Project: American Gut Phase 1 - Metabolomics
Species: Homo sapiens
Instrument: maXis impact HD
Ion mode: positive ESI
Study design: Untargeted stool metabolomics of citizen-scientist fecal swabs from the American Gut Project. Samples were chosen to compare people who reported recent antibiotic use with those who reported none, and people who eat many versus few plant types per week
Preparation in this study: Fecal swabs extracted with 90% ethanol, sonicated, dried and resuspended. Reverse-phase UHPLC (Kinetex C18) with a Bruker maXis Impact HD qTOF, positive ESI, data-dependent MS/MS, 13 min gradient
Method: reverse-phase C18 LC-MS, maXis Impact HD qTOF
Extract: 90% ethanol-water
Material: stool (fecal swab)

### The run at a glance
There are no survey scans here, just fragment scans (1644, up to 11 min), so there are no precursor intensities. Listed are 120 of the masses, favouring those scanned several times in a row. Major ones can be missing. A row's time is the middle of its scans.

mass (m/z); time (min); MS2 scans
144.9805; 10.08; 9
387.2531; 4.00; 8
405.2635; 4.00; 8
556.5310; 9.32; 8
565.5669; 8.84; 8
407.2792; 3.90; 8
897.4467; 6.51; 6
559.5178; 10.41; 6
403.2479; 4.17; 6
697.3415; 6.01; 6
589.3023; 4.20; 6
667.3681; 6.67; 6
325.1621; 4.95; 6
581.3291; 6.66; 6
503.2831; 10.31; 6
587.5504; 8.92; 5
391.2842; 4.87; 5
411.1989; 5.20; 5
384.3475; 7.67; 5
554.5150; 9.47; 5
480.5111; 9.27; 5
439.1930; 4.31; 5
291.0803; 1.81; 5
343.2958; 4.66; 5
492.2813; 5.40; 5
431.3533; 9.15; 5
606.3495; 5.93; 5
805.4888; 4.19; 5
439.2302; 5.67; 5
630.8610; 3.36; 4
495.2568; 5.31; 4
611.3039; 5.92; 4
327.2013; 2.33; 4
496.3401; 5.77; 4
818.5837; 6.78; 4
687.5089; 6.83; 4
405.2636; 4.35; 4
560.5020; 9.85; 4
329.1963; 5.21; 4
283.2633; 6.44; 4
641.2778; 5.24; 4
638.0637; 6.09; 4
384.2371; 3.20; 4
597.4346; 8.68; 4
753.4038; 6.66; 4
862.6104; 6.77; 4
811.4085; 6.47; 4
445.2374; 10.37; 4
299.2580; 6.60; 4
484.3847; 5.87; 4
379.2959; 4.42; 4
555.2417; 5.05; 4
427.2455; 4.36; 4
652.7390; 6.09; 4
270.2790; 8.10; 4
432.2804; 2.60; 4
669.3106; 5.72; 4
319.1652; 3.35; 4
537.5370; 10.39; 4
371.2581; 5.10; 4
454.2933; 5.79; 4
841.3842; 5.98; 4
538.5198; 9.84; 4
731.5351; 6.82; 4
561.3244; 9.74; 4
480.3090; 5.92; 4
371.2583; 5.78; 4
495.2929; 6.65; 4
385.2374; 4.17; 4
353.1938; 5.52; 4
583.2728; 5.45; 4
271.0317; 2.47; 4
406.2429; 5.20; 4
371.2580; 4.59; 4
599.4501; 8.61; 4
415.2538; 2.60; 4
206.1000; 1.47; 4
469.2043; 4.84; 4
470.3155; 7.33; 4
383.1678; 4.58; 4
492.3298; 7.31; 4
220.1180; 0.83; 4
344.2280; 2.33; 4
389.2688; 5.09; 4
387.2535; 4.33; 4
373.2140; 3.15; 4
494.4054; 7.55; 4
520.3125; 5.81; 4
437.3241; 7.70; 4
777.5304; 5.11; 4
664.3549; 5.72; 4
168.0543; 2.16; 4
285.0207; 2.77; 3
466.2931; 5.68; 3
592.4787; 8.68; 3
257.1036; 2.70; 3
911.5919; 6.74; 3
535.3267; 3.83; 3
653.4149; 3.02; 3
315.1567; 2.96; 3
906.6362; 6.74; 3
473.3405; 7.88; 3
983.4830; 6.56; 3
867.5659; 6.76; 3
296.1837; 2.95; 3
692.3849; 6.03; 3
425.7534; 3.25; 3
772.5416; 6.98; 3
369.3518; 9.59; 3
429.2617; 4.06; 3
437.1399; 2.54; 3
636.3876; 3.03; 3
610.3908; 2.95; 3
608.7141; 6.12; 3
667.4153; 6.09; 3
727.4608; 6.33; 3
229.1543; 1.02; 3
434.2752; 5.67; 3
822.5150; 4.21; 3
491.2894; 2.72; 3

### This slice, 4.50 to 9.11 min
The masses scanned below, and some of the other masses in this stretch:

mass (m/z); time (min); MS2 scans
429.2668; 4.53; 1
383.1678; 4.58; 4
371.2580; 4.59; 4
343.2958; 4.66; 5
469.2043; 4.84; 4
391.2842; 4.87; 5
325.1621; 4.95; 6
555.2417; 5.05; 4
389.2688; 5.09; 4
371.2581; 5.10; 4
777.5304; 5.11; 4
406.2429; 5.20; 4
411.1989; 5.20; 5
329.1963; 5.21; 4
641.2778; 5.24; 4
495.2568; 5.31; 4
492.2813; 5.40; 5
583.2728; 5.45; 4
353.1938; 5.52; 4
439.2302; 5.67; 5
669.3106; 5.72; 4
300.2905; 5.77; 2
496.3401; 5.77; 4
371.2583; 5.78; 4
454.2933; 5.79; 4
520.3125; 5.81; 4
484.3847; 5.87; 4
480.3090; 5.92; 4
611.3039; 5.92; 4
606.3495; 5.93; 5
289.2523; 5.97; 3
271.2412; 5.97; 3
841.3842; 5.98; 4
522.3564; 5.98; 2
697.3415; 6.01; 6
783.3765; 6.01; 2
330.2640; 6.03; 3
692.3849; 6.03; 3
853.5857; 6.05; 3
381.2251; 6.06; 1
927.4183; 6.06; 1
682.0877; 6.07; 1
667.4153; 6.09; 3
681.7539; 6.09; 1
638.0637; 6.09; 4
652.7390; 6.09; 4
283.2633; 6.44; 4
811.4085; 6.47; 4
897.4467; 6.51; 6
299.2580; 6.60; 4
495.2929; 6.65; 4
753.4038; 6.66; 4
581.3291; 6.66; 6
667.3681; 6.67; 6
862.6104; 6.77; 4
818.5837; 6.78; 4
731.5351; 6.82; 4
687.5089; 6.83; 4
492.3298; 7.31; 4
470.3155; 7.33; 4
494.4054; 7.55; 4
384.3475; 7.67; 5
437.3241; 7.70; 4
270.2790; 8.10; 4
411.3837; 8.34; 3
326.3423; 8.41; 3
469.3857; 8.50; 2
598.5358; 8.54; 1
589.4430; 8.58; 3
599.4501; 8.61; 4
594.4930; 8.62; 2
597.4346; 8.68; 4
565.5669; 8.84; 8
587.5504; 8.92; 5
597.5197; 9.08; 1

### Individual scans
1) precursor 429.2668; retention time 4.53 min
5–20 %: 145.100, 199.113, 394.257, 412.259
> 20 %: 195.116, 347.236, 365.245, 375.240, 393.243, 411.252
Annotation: Losses from the precursor: 2 H2O to 393.243.

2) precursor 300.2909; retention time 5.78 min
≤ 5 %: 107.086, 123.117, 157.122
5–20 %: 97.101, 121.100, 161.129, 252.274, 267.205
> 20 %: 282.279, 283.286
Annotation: Likely formula C18H37NO2 ([M+H]+, ion C18H38NO2+). Confidence 0.89.
Peaks:
- 282.279 C18H36NO+
- 157.122 C9H17O2+
- 123.117 C9H15+
- 121.100 C9H13+
- 97.101 C7H13+

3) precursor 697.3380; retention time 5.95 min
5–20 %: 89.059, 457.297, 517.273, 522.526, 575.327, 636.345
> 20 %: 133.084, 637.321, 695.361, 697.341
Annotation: Best ion formula, uncertain: C33H54NaO14+. This scan alone may not settle the call.

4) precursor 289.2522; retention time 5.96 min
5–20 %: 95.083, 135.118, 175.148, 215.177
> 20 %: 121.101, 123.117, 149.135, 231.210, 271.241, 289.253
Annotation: Ion formula C20H33O+; adduct and structure open.

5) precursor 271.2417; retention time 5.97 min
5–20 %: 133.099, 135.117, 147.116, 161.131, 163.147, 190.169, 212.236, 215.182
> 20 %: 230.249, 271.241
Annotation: Ion formula C20H31+; adduct and structure open.

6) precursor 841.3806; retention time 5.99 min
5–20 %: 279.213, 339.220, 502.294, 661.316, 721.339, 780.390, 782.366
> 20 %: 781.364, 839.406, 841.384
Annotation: Best ion formula, uncertain: C39H62NaO18+. This ion alone may not settle the call.

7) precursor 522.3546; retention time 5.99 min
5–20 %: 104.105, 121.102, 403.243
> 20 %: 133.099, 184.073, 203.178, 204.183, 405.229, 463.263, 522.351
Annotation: Best ion formula, uncertain: C26H53NO7P+.

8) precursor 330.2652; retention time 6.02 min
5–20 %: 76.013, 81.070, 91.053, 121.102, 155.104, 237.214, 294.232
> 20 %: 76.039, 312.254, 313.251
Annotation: Likely formula C18H35NO4 ([M+H]+, ion C18H36NO4+). Confidence 0.82. Likely class: Carboxylic acids and derivatives.
Ranked candidates for C18H35NO4 [M+H]+:
- 0.16 3-hydroxyhexadecanoyl glycine, CCCCCCCCCCCCCC(O)CC(=O)NCC(=O)O
- 0.84 not listed
Peaks:
- 312.254 C18H34NO3+
- 121.102 C9H13+
- 91.053 C7H7+
- 81.070 C6H9+
- 76.039 C2H6NO2+

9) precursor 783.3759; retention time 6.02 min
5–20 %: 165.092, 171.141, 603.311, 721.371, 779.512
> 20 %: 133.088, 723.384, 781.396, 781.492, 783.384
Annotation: Losses from the precursor: C6H12O6 to 603.311.

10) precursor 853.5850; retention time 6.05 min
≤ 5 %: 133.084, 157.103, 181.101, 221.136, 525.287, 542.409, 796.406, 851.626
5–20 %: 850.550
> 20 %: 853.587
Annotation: Best ion formula, uncertain: C42H86NaO15+. This ion alone may not settle the call.

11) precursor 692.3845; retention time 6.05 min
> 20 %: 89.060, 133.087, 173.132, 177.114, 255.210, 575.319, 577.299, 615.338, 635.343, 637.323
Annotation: Best ion formula, uncertain: C33H58NO14+. This scan alone may not settle the call. Confidence 0.79.
Peaks:
- 615.338 C31H51O12+
- 577.299 C31H45O10+
- 575.319 C32H47O9+
- 255.210 C19H27+
- 177.114 C11H15NO+•
- 173.132 C13H17+
- 89.060 C4H9O2+

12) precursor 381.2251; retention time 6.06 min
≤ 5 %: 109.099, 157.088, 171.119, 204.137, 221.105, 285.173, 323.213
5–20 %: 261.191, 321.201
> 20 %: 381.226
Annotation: Best ion formula, uncertain: C19H34NaO6+. This scan alone may not settle the call.

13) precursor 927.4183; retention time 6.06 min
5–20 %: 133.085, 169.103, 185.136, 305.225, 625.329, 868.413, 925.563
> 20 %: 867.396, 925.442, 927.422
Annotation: Best ion formula, uncertain: C43H68NaO20+. This scan alone may not settle the call. Confidence 0.76.
Peaks:
- 927.422 precursor
- 867.396 C41H64NaO18+
- 625.329 C25H53O17+

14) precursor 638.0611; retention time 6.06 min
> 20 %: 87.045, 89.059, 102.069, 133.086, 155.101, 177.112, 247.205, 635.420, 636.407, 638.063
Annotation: Fragments with one fitting formula: 89.059 C4H9O2+, 87.045 C4H7O2+. Often a marker: 89.059 (polyethylene glycol unit); isomers are possible.

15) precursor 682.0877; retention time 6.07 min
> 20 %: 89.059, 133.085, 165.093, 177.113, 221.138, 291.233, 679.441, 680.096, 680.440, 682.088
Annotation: Fragments with one fitting formula: 89.059 C4H9O2+. Often a marker: 89.059 (polyethylene glycol unit); isomers are possible.

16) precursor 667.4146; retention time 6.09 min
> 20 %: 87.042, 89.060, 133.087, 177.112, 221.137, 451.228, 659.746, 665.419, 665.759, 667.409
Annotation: Fragments with one fitting formula: 89.060 C4H9O2+. Often a marker: 89.060 (polyethylene glycol unit); isomers are possible.

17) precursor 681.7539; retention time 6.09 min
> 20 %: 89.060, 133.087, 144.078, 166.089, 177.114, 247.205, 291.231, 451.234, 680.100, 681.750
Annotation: Fragments with one fitting formula: 89.060 C4H9O2+. Often a marker: 89.060 (polyethylene glycol unit); isomers are possible.

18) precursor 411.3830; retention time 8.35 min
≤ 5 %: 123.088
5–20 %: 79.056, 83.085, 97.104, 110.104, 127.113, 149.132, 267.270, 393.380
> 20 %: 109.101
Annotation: Ion formula C26H51O3+; adduct and structure open. This scan alone may not settle the call. Confidence 0.94.
Peaks:
- 149.132 C11H17+
- 109.101 C8H13+
- 83.085 C6H11+

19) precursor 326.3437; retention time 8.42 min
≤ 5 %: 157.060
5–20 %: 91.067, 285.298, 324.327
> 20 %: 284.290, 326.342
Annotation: Ion formula C21H44NO+; adduct and structure open. This scan alone may not settle the call.

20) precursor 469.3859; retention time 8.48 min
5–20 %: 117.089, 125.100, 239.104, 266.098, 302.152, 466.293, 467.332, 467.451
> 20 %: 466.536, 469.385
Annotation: Best ion formula, uncertain: C26H54NaO5+. This ion alone may not settle the call.

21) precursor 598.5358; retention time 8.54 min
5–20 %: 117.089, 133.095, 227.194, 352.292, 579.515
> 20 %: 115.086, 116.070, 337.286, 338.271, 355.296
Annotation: Fragments with one fitting formula: 116.070 C5H10NO2+, 115.086 C5H11N2O+.

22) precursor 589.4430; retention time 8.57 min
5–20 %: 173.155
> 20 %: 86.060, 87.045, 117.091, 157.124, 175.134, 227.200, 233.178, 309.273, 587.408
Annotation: Best ion formula, uncertain: C36H61O6+. This scan alone may not settle the call.

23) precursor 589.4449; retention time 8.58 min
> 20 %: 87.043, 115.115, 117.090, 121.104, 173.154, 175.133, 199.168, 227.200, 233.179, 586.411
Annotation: Best ion formula, uncertain: C36H61O6+.

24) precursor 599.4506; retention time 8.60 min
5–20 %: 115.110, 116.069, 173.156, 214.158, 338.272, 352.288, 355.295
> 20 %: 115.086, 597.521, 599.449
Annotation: Best ion formula, uncertain: C32H64NaO8+. This ion alone may not settle the call.

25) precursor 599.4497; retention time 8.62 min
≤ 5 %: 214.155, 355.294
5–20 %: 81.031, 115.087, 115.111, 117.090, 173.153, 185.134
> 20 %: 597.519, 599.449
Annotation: Best ion formula, uncertain: C32H64NaO8+. This ion alone may not settle the call.

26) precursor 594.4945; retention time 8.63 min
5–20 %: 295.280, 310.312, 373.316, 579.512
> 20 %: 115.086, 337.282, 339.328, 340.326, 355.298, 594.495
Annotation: Best ion formula, uncertain: C32H68NO8+. This scan alone may not settle the call. Much of the strong signal is not assigned to this ion.

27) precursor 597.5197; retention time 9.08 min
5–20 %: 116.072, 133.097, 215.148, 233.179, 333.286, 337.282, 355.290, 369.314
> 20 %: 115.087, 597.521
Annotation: [M+H]+ of C35H68N2O5; probably NAOrn 14:0/16:0, CCCCCCCCCCCCCC(=O)OC(CCCCCCCC)CCCCCCC(=O)NC(CCCN)C(=O)O or a near isomer. Confidence 0.75. Likely class: Carboxylic acids and derivatives.
Peaks:
- 597.521 precursor
- 337.282 C20H37N2O2+
- 115.087 C5H11N2O+

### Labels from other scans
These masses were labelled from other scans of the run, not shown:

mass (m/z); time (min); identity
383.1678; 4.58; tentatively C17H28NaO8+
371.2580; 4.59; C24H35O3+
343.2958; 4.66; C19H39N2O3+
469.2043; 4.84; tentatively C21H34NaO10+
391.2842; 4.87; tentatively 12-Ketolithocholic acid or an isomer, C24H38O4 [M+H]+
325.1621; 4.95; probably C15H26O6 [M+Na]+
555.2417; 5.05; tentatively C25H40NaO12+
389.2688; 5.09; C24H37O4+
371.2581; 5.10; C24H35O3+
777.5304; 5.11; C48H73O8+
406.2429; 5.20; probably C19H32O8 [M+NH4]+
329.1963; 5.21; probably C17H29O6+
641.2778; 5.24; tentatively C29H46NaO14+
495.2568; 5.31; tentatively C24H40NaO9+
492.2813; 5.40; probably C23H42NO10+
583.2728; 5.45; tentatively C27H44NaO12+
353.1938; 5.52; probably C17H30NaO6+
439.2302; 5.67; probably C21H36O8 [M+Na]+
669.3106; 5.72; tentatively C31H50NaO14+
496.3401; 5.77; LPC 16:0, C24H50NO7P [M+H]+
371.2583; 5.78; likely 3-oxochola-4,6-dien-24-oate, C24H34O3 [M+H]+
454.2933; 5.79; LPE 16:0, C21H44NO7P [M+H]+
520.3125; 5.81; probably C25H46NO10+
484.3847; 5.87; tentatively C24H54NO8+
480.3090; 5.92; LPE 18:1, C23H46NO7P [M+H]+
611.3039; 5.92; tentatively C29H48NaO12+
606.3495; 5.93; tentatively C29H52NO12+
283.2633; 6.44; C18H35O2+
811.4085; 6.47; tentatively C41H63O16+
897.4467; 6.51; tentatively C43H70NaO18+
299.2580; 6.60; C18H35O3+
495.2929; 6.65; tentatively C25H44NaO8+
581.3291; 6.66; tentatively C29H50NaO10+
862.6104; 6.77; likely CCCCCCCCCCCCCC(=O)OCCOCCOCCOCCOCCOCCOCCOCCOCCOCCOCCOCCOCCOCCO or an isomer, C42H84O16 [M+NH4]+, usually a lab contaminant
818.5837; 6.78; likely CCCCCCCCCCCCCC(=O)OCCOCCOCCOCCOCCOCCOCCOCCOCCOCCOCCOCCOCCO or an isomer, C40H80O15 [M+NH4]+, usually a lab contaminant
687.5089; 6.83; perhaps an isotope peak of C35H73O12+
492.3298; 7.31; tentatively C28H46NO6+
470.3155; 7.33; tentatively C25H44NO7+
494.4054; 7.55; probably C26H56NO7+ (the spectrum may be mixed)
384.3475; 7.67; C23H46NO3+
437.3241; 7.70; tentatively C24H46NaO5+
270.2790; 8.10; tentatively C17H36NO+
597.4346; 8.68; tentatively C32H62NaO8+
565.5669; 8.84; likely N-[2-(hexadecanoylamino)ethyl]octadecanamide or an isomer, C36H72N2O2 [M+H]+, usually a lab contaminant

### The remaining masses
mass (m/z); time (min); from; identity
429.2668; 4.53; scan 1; unknown
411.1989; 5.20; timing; probably [M+Na]+ of the molecule that gives 406.2429 (C19H32O8)
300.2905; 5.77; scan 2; probably C18H37NO2 [M+H]+
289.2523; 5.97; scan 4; probably C20H33O+
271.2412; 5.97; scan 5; probably C20H31+
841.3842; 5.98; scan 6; tentatively C39H62NaO18+
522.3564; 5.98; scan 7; tentatively C26H53NO7P+
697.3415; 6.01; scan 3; tentatively C33H54NaO14+
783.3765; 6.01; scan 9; unknown
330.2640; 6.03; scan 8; probably C18H35NO4 [M+H]+
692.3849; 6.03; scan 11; tentatively C33H58NO14+
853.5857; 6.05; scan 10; tentatively C42H86NaO15+
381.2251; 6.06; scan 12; tentatively C19H34NaO6+
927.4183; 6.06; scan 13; tentatively C43H68NaO20+
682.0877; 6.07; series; likely an ethoxylated polymer, one of a series with steps of C2H4O
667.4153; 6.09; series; likely an ethoxylated polymer, one of a series with steps of C2H4O
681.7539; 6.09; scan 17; unknown
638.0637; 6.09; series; likely an ethoxylated polymer, one of a series with steps of C2H4O
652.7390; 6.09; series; likely an ethoxylated polymer, one of a series with steps of C2H4O
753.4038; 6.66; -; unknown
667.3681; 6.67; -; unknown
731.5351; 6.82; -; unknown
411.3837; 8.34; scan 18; probably C26H51O3+
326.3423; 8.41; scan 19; probably C21H44NO+
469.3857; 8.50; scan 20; tentatively C26H54NaO5+
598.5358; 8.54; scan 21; unknown
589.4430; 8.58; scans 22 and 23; tentatively C36H61O6+
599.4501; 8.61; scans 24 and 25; tentatively C32H64NaO8+
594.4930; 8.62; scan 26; tentatively C32H68NO8+ (the spectrum may be mixed)
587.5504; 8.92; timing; probably [M+Na]+ of the molecule that gives 565.5669 (likely N-[2-(hexadecanoylamino)ethyl]octadecanamide or an isomer), usually a lab contaminant
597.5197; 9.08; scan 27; likely NAOrn 14:0/16:0 or an isomer, C35H68N2O5 [M+H]+

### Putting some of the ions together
- At 5.20 min, 2 masses probably come from one molecule, C19H32O8: 406.2429 [M+NH4]+ and 411.1989 [M+Na]+.
- At 8.84 min, 2 masses probably come from one molecule, likely N-[2-(hexadecanoylamino)ethyl]octadecanamide or an isomer (C36H72N2O2), usually a lab contaminant: 565.5669 [M+H]+ and 587.5504 [M+Na]+.